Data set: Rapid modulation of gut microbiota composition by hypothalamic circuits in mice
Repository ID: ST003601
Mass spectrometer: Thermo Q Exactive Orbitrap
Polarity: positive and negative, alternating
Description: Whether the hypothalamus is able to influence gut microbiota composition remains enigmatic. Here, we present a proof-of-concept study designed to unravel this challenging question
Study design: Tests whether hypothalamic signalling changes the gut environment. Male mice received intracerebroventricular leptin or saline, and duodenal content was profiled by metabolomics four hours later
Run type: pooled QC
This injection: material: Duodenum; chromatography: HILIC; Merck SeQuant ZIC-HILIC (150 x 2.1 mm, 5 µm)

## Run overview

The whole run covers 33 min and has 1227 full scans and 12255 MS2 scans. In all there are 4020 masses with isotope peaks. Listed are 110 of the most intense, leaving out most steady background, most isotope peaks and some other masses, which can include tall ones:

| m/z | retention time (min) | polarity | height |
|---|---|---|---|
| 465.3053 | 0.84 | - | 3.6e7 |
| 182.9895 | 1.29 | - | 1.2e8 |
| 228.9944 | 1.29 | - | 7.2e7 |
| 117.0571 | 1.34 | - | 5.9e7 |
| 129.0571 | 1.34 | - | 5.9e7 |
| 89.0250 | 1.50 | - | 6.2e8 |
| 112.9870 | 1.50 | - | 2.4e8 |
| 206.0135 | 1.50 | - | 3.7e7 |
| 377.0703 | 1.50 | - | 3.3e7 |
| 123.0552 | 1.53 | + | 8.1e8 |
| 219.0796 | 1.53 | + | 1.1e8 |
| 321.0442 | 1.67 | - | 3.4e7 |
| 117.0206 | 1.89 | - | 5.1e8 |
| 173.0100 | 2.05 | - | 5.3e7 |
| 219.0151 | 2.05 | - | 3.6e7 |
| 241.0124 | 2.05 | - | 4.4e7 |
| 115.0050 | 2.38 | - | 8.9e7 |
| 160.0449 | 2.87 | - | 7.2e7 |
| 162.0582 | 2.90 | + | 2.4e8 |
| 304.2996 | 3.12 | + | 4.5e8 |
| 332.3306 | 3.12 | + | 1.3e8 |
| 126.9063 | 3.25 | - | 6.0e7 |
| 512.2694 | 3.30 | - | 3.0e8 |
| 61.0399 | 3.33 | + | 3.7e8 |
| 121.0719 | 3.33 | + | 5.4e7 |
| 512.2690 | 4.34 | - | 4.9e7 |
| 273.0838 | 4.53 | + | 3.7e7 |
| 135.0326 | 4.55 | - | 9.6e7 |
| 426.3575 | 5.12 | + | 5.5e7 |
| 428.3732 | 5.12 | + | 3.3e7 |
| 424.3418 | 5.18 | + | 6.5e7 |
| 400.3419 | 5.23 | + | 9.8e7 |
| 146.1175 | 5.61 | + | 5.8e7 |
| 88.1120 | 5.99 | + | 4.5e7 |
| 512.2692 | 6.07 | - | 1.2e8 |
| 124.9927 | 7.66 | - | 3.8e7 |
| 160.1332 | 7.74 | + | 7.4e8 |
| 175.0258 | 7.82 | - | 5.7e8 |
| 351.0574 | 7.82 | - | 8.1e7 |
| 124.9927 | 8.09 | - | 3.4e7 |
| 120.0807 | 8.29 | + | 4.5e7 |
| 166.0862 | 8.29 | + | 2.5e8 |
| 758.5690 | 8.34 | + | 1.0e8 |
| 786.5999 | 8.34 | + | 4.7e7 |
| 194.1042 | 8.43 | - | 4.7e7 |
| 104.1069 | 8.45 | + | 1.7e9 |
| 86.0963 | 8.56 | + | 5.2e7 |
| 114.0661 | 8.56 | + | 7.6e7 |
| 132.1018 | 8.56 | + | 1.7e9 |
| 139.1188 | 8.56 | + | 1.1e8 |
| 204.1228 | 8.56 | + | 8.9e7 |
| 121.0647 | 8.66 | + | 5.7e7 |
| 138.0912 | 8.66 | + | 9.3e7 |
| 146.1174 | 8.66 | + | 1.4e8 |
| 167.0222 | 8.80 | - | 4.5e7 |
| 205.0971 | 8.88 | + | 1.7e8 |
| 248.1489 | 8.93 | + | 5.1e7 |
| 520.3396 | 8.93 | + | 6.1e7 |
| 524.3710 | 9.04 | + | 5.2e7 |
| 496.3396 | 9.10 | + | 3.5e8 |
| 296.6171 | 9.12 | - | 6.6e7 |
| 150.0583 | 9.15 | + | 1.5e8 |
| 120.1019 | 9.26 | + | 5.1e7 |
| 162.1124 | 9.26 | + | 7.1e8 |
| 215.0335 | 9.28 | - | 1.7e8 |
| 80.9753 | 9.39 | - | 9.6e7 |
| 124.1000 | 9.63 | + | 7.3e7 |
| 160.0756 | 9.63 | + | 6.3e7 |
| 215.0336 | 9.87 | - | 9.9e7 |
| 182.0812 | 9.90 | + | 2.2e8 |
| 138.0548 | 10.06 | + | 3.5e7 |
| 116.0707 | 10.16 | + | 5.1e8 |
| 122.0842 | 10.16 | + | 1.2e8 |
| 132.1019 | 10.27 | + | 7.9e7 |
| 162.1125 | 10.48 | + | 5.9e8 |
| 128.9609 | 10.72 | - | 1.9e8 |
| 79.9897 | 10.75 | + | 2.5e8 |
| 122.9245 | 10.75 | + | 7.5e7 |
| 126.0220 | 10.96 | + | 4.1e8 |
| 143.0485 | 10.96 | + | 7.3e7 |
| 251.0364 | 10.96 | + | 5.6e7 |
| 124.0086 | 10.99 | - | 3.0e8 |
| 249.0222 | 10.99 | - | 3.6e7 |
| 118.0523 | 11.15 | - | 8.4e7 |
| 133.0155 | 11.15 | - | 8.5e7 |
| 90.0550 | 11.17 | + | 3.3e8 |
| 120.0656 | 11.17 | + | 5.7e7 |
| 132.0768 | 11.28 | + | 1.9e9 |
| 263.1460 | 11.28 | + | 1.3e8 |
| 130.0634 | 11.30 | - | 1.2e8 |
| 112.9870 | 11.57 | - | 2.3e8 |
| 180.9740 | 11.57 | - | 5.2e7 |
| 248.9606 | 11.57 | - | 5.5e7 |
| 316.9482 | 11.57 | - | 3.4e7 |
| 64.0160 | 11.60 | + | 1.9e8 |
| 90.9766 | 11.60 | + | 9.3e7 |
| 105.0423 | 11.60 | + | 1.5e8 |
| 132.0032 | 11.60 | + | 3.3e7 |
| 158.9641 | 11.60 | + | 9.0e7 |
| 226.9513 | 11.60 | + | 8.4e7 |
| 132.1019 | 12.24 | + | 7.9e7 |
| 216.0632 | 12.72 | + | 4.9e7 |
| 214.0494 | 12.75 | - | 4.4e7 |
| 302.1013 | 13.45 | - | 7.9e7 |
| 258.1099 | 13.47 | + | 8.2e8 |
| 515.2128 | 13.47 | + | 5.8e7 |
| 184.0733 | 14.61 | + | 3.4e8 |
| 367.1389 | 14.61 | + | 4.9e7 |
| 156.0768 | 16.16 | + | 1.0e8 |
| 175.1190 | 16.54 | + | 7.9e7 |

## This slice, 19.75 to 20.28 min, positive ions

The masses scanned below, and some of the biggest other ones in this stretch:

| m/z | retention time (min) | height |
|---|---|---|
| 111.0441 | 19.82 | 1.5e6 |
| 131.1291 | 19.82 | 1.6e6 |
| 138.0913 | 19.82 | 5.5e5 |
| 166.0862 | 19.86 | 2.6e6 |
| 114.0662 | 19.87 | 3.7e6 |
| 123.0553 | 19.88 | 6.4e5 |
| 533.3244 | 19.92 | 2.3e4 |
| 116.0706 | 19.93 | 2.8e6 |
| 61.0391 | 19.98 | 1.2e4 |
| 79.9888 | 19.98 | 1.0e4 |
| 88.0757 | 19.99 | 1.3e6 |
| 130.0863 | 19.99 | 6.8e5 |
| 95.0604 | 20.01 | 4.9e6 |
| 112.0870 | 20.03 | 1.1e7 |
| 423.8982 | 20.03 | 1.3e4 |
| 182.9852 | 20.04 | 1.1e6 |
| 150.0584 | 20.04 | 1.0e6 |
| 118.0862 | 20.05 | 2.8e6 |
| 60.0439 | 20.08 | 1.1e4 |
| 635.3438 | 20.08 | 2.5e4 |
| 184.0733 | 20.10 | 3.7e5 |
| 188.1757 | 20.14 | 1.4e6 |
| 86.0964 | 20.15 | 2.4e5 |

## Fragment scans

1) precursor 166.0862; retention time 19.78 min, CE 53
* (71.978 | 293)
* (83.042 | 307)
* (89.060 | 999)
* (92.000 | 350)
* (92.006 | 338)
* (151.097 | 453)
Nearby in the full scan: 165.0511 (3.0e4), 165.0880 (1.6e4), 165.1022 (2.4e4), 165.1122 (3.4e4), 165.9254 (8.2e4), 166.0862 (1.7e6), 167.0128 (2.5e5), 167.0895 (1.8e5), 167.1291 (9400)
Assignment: Tentative composition C9H12NO2+. Some main peaks are unassigned, so the spectrum may be mixed.

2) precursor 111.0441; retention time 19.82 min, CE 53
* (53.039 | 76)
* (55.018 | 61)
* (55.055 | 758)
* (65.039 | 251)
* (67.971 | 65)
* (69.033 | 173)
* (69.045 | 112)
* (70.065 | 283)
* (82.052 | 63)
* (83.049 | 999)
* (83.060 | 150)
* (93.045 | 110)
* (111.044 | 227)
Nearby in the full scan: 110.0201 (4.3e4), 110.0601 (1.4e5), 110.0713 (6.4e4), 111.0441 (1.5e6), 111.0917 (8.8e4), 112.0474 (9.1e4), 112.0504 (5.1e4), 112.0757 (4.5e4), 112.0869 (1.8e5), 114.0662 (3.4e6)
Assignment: Mass differences fit CO to 83.049, C2H2O to 69.033, CH2O2 to 65.039. By mass alone: 83.049 C5H7O+, 69.045 C3H5N2+, 69.033 C4H5O+, 65.039 C5H5+, 55.055 C4H7+.

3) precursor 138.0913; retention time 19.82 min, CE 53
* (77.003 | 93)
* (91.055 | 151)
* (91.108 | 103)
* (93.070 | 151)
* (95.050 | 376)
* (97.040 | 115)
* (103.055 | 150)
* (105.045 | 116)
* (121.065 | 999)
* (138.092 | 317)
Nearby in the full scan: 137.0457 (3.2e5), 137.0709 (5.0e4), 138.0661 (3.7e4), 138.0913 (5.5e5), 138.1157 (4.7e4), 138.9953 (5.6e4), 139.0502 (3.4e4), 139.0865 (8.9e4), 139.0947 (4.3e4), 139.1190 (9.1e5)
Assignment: Fragments: 121.065 C8H9O+, 95.050 C6H7O+, 93.070 C7H9+, 91.055 C7H7+. Ion formula C8H12NO+; adduct and structure open.

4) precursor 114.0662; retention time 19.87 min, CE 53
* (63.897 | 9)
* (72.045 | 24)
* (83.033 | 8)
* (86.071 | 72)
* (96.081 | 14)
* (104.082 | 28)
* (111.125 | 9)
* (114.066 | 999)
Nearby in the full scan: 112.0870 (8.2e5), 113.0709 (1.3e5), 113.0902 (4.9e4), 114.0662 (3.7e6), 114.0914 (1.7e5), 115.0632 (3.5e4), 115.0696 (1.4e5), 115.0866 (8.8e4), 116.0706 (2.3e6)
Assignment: Ion formula C4H8N3O+; adduct and structure open.
Ranked candidates: 14% Creatinine, Cn1cc(O)nc1N as [M+H]+; 12% Creatine, CN(CC(=O)O)C(=N)N as [M+H-H2O]+; 74% other

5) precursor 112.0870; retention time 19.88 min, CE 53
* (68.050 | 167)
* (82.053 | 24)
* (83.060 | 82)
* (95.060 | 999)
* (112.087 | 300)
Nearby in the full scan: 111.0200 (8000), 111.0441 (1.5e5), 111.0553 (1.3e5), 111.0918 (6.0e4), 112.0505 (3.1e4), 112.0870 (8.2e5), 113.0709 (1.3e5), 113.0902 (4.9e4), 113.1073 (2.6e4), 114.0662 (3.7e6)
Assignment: C5H9N3, seen as [M+H]+. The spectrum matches Histamine, NCCc1c[nH]cn1 (MSI level 2).

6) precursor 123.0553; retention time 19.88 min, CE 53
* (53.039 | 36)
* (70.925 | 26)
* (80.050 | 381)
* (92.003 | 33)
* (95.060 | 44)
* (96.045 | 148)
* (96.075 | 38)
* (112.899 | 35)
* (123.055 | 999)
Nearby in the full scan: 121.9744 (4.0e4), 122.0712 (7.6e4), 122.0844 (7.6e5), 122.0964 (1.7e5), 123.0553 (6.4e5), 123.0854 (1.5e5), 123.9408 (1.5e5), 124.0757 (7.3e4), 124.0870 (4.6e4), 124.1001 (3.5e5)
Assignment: Assigned product ions: 96.045 C5H6NO+, 95.060 C5H7N2+, 80.050 C5H6N+. Ion formula C6H7N2O+; adduct and structure open.

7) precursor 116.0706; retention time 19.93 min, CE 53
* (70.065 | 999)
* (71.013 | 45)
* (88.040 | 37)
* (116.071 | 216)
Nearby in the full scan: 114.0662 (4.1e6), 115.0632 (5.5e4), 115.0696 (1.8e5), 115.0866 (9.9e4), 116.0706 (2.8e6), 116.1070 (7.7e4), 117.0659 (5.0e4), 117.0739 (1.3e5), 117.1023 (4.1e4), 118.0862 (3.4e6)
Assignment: Assigned product ions: 71.013 C3H3O2+, 70.065 C4H8N+. C5H10NO2+; most likely C5H9NO2 as [M+H]+. No structure assigned. Likely class: Carboxylic acids and derivatives.
Ranked candidates for C5H9NO2 [M+H]+: 34% Proline, O=C(O)C1CCCN1; 66% other

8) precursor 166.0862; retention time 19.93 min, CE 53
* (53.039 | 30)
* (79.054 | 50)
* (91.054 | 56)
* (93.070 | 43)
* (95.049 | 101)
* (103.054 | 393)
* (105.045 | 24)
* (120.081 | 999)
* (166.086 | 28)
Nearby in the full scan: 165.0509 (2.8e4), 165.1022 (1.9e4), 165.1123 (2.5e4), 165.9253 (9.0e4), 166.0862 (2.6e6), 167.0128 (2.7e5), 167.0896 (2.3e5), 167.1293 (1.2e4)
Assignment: Neutral losses: CH2O2 (formic acid (or H2O + CO)) to 120.081, C2H5NO2 (glycine) to 91.054. Diagnostic: 120.081 phenylalanine immonium, 91.054 benzyl/tropylium. Putatively Phenylalanine (C9H11NO2, [M+H]+): C(=O)(O)C(N)Cc1ccccc1

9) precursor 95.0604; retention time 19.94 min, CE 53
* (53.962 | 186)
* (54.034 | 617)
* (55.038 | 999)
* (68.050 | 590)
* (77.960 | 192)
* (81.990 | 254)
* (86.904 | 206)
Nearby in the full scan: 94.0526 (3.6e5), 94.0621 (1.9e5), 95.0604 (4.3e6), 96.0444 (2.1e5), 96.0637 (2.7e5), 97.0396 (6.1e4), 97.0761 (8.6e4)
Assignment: Mass differences fit HCN to 68.050. Peaks explained: 68.050 C4H6N+, 54.034 C3H4N+. Ion formula C5H7N2+; adduct and structure open. May be an in-source fragment. Some main peaks are unassigned, so the spectrum may be mixed.

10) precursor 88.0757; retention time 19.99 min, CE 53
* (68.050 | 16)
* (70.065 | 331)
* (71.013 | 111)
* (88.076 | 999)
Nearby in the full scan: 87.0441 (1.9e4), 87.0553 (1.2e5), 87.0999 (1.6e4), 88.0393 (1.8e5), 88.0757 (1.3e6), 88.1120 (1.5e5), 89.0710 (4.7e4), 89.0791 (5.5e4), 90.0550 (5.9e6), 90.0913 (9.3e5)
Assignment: C4H10NO+; most likely C4H9NO as [M+H]+. No structure assigned.
Ranked candidates for C4H9NO [M+H]+: 15% 2-(1-Aziridinyl)ethanol, OCCN1CC1; 6% pyrrolidin-3-ol, OC1CCNC1; 6% Morpholine, C1COCCN1; 4% 3-aminobutan-2-one, CC(=O)C(C)N; 69% other

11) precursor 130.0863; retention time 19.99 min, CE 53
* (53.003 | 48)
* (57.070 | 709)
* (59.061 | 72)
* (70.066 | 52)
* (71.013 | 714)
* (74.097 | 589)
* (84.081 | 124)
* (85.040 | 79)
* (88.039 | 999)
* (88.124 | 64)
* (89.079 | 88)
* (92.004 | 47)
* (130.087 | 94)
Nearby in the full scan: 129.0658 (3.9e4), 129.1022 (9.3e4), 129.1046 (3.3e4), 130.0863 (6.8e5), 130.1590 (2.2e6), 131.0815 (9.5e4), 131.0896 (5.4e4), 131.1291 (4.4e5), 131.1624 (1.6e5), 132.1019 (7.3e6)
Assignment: Fragments: 88.039 C3H6NO2+, 84.081 C5H10N+, 74.097 C4H12N+, 71.013 C3H3O2+, 70.066 C4H8N+, 57.070 C4H9+. C6H12NO2+; most likely C6H11NO2 as [M+H]+. No structure assigned.
Ranked candidates for C6H11NO2 [M+H]+: 9% CC(C)NC(=O)C=CO (in silico); 3% 3-propoxyprop-2-enamide, CCCOC=CC(N)=O; 3% 3-hydroxy-N-propylprop-2-enamide, CCCNC(=O)C=CO; 85% other

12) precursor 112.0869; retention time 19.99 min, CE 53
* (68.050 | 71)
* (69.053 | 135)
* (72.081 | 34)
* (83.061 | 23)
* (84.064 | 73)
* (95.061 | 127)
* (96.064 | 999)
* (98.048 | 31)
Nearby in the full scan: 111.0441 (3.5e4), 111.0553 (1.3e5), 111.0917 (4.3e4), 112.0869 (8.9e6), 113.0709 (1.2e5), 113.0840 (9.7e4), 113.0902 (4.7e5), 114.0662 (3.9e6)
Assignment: Mass differences fit NH3 to 95.061. Assigned product ions: 95.061 C5H7N2+, 68.050 C4H6N+. Ion formula C5H10N3+; adduct and structure open. Some main peaks are unassigned, so the spectrum may be mixed.

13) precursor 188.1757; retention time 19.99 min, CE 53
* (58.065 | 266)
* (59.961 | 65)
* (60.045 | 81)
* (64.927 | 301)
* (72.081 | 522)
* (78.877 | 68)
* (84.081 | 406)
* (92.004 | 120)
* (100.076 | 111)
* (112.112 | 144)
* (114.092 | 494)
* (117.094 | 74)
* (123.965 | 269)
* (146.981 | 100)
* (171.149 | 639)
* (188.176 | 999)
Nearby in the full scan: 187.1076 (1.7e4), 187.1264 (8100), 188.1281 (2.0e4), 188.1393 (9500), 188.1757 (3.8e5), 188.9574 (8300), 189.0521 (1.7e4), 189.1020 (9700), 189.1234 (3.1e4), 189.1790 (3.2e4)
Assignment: C9H21N3O, [M+H]+: N8-Acetylspermidine or an isomer (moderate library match). CC(O)=NCCCCNCCCN

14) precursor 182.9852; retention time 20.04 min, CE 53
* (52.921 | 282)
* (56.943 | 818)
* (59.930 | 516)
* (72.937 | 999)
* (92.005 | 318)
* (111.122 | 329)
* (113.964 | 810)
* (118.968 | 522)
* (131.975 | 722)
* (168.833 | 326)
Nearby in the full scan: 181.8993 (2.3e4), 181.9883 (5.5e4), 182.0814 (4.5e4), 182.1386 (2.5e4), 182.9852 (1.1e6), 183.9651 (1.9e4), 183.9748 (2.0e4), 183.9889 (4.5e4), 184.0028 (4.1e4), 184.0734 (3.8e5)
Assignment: Likely inorganic or metal-containing ion.

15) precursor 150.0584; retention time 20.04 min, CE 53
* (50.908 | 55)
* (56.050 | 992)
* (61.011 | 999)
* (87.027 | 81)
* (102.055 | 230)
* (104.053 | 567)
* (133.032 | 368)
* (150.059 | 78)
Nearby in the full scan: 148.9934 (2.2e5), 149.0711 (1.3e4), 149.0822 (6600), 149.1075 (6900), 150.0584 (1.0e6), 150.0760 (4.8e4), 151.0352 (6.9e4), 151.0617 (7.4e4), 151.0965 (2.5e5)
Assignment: [M+H]+ of Methionine (C5H11NO2S); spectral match. CSCCC(N)C(=O)O

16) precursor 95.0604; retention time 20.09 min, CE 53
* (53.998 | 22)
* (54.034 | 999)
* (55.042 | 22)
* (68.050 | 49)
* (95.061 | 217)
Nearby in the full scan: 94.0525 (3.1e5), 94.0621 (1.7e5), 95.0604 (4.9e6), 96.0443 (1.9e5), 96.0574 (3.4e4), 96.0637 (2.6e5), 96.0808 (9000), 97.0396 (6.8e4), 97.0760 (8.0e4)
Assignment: Fragment formulas: 68.050 C4H6N+, 54.034 C3H4N+. Ion formula C5H7N2+; adduct and structure open.

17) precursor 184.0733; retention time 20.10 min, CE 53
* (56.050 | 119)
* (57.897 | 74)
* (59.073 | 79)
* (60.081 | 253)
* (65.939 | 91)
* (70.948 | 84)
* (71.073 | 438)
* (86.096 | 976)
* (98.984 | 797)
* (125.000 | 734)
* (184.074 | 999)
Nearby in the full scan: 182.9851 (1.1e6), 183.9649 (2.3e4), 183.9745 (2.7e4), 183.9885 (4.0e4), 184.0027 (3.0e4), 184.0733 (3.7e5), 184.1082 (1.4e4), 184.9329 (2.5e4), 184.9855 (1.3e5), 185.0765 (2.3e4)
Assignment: Fragment formulas: 125.000 C2H6O4P+, 98.984 H4O4P+, 86.096 C5H12N+, 60.081 C3H10N+. Ion formula C5H15NO4P+; adduct and structure open.

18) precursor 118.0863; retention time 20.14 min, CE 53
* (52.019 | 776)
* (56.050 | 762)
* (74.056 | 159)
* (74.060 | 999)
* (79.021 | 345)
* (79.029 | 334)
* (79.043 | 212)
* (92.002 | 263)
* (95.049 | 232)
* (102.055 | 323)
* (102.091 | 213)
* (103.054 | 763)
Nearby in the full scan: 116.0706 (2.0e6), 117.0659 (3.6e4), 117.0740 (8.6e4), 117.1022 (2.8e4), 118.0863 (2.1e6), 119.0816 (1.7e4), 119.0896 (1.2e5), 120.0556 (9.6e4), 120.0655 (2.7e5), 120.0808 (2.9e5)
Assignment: Assigned product ions: 102.055 C4H8NO2+, 74.060 C3H8NO+, 56.050 C3H6N+, 52.019 C3H2N+. Ion formula C5H12NO2+; adduct and structure open.

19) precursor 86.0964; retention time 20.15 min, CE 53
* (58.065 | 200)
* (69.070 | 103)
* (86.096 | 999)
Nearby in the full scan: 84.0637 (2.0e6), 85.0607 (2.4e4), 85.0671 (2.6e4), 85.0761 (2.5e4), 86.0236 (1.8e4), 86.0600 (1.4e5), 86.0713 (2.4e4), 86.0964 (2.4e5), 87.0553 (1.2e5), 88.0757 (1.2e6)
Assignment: Fragments: 69.070 C5H9+, 58.065 C3H8N+. Ion formula C5H12N+; adduct and structure open. May be an in-source fragment.

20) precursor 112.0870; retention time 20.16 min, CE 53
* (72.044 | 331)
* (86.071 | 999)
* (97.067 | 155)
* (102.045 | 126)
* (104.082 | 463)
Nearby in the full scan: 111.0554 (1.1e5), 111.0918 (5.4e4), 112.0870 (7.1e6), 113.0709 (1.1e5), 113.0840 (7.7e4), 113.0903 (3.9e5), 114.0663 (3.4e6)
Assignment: Ion formula C5H10N3+; adduct and structure open. Some main peaks are unassigned, so the spectrum may be mixed.

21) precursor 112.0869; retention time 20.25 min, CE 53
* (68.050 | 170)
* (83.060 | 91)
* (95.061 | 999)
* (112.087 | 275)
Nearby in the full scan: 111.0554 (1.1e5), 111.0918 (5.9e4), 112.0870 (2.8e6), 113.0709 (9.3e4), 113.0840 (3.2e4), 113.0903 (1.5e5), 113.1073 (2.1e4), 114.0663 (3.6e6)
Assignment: Peaks explained: 95.061 C5H7N2+, 83.060 C4H7N2+, 68.050 C4H6N+. Neutral formula C5H9N3 ([M+H]+); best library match Histamine, SMILES NCCc1c[nH]cn1.

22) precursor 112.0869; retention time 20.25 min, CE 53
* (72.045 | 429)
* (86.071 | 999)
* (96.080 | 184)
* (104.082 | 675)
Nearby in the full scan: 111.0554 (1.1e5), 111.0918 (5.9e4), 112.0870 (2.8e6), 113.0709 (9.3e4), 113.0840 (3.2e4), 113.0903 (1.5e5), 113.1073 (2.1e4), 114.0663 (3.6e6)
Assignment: Ion formula C5H10N3+; adduct and structure open. Some main peaks are unassigned, so the spectrum may be mixed.

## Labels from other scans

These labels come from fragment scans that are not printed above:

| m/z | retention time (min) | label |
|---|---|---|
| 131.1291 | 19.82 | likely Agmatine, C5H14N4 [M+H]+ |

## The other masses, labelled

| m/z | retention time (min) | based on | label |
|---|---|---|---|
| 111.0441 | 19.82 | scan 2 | unassigned |
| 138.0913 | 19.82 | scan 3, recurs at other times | C8H12NO+ (perhaps background, or a peak's tail) |
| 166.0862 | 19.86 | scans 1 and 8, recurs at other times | putatively Phenylalanine, C9H11NO2 [M+H]+ (perhaps background, or a peak's tail) |
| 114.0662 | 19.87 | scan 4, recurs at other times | C4H8N3O+ (perhaps background, or a peak's tail) |
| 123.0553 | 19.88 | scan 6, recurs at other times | C6H7N2O+ (perhaps background, or a peak's tail) |
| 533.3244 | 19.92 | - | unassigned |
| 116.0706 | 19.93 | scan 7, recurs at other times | probably C5H9NO2 [M+H]+ (perhaps background, or a peak's tail) |
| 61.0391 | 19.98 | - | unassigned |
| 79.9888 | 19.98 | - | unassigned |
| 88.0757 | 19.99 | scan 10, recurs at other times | probably C4H9NO [M+H]+ (perhaps background, or a peak's tail) |
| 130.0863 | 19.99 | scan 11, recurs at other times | probably C6H11NO2 [M+H]+ (perhaps background, or a peak's tail) |
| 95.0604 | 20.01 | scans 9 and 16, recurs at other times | probably C5H7N2+ (the spectrum may be mixed) (perhaps background, or a peak's tail) |
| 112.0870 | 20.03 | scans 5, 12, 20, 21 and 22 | putatively Histamine, C5H9N3 [M+H]+ |
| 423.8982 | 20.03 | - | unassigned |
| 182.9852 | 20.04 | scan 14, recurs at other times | probably an inorganic or metal-containing ion (perhaps background, or a peak's tail) |
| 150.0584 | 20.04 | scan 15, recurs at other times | putatively Methionine, C5H11NO2S [M+H]+ (perhaps background, or a peak's tail) |
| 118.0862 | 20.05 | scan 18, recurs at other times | C5H12NO2+ (perhaps background, or a peak's tail) |
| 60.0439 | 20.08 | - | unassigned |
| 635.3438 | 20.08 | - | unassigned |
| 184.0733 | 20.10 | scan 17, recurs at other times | C5H15NO4P+ (perhaps background, or a peak's tail) |
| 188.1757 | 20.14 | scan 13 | tentatively N8-Acetylspermidine or an isomer, C9H21N3O [M+H]+ |
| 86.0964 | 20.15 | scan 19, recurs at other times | C5H12N+ (perhaps background, or a peak's tail) |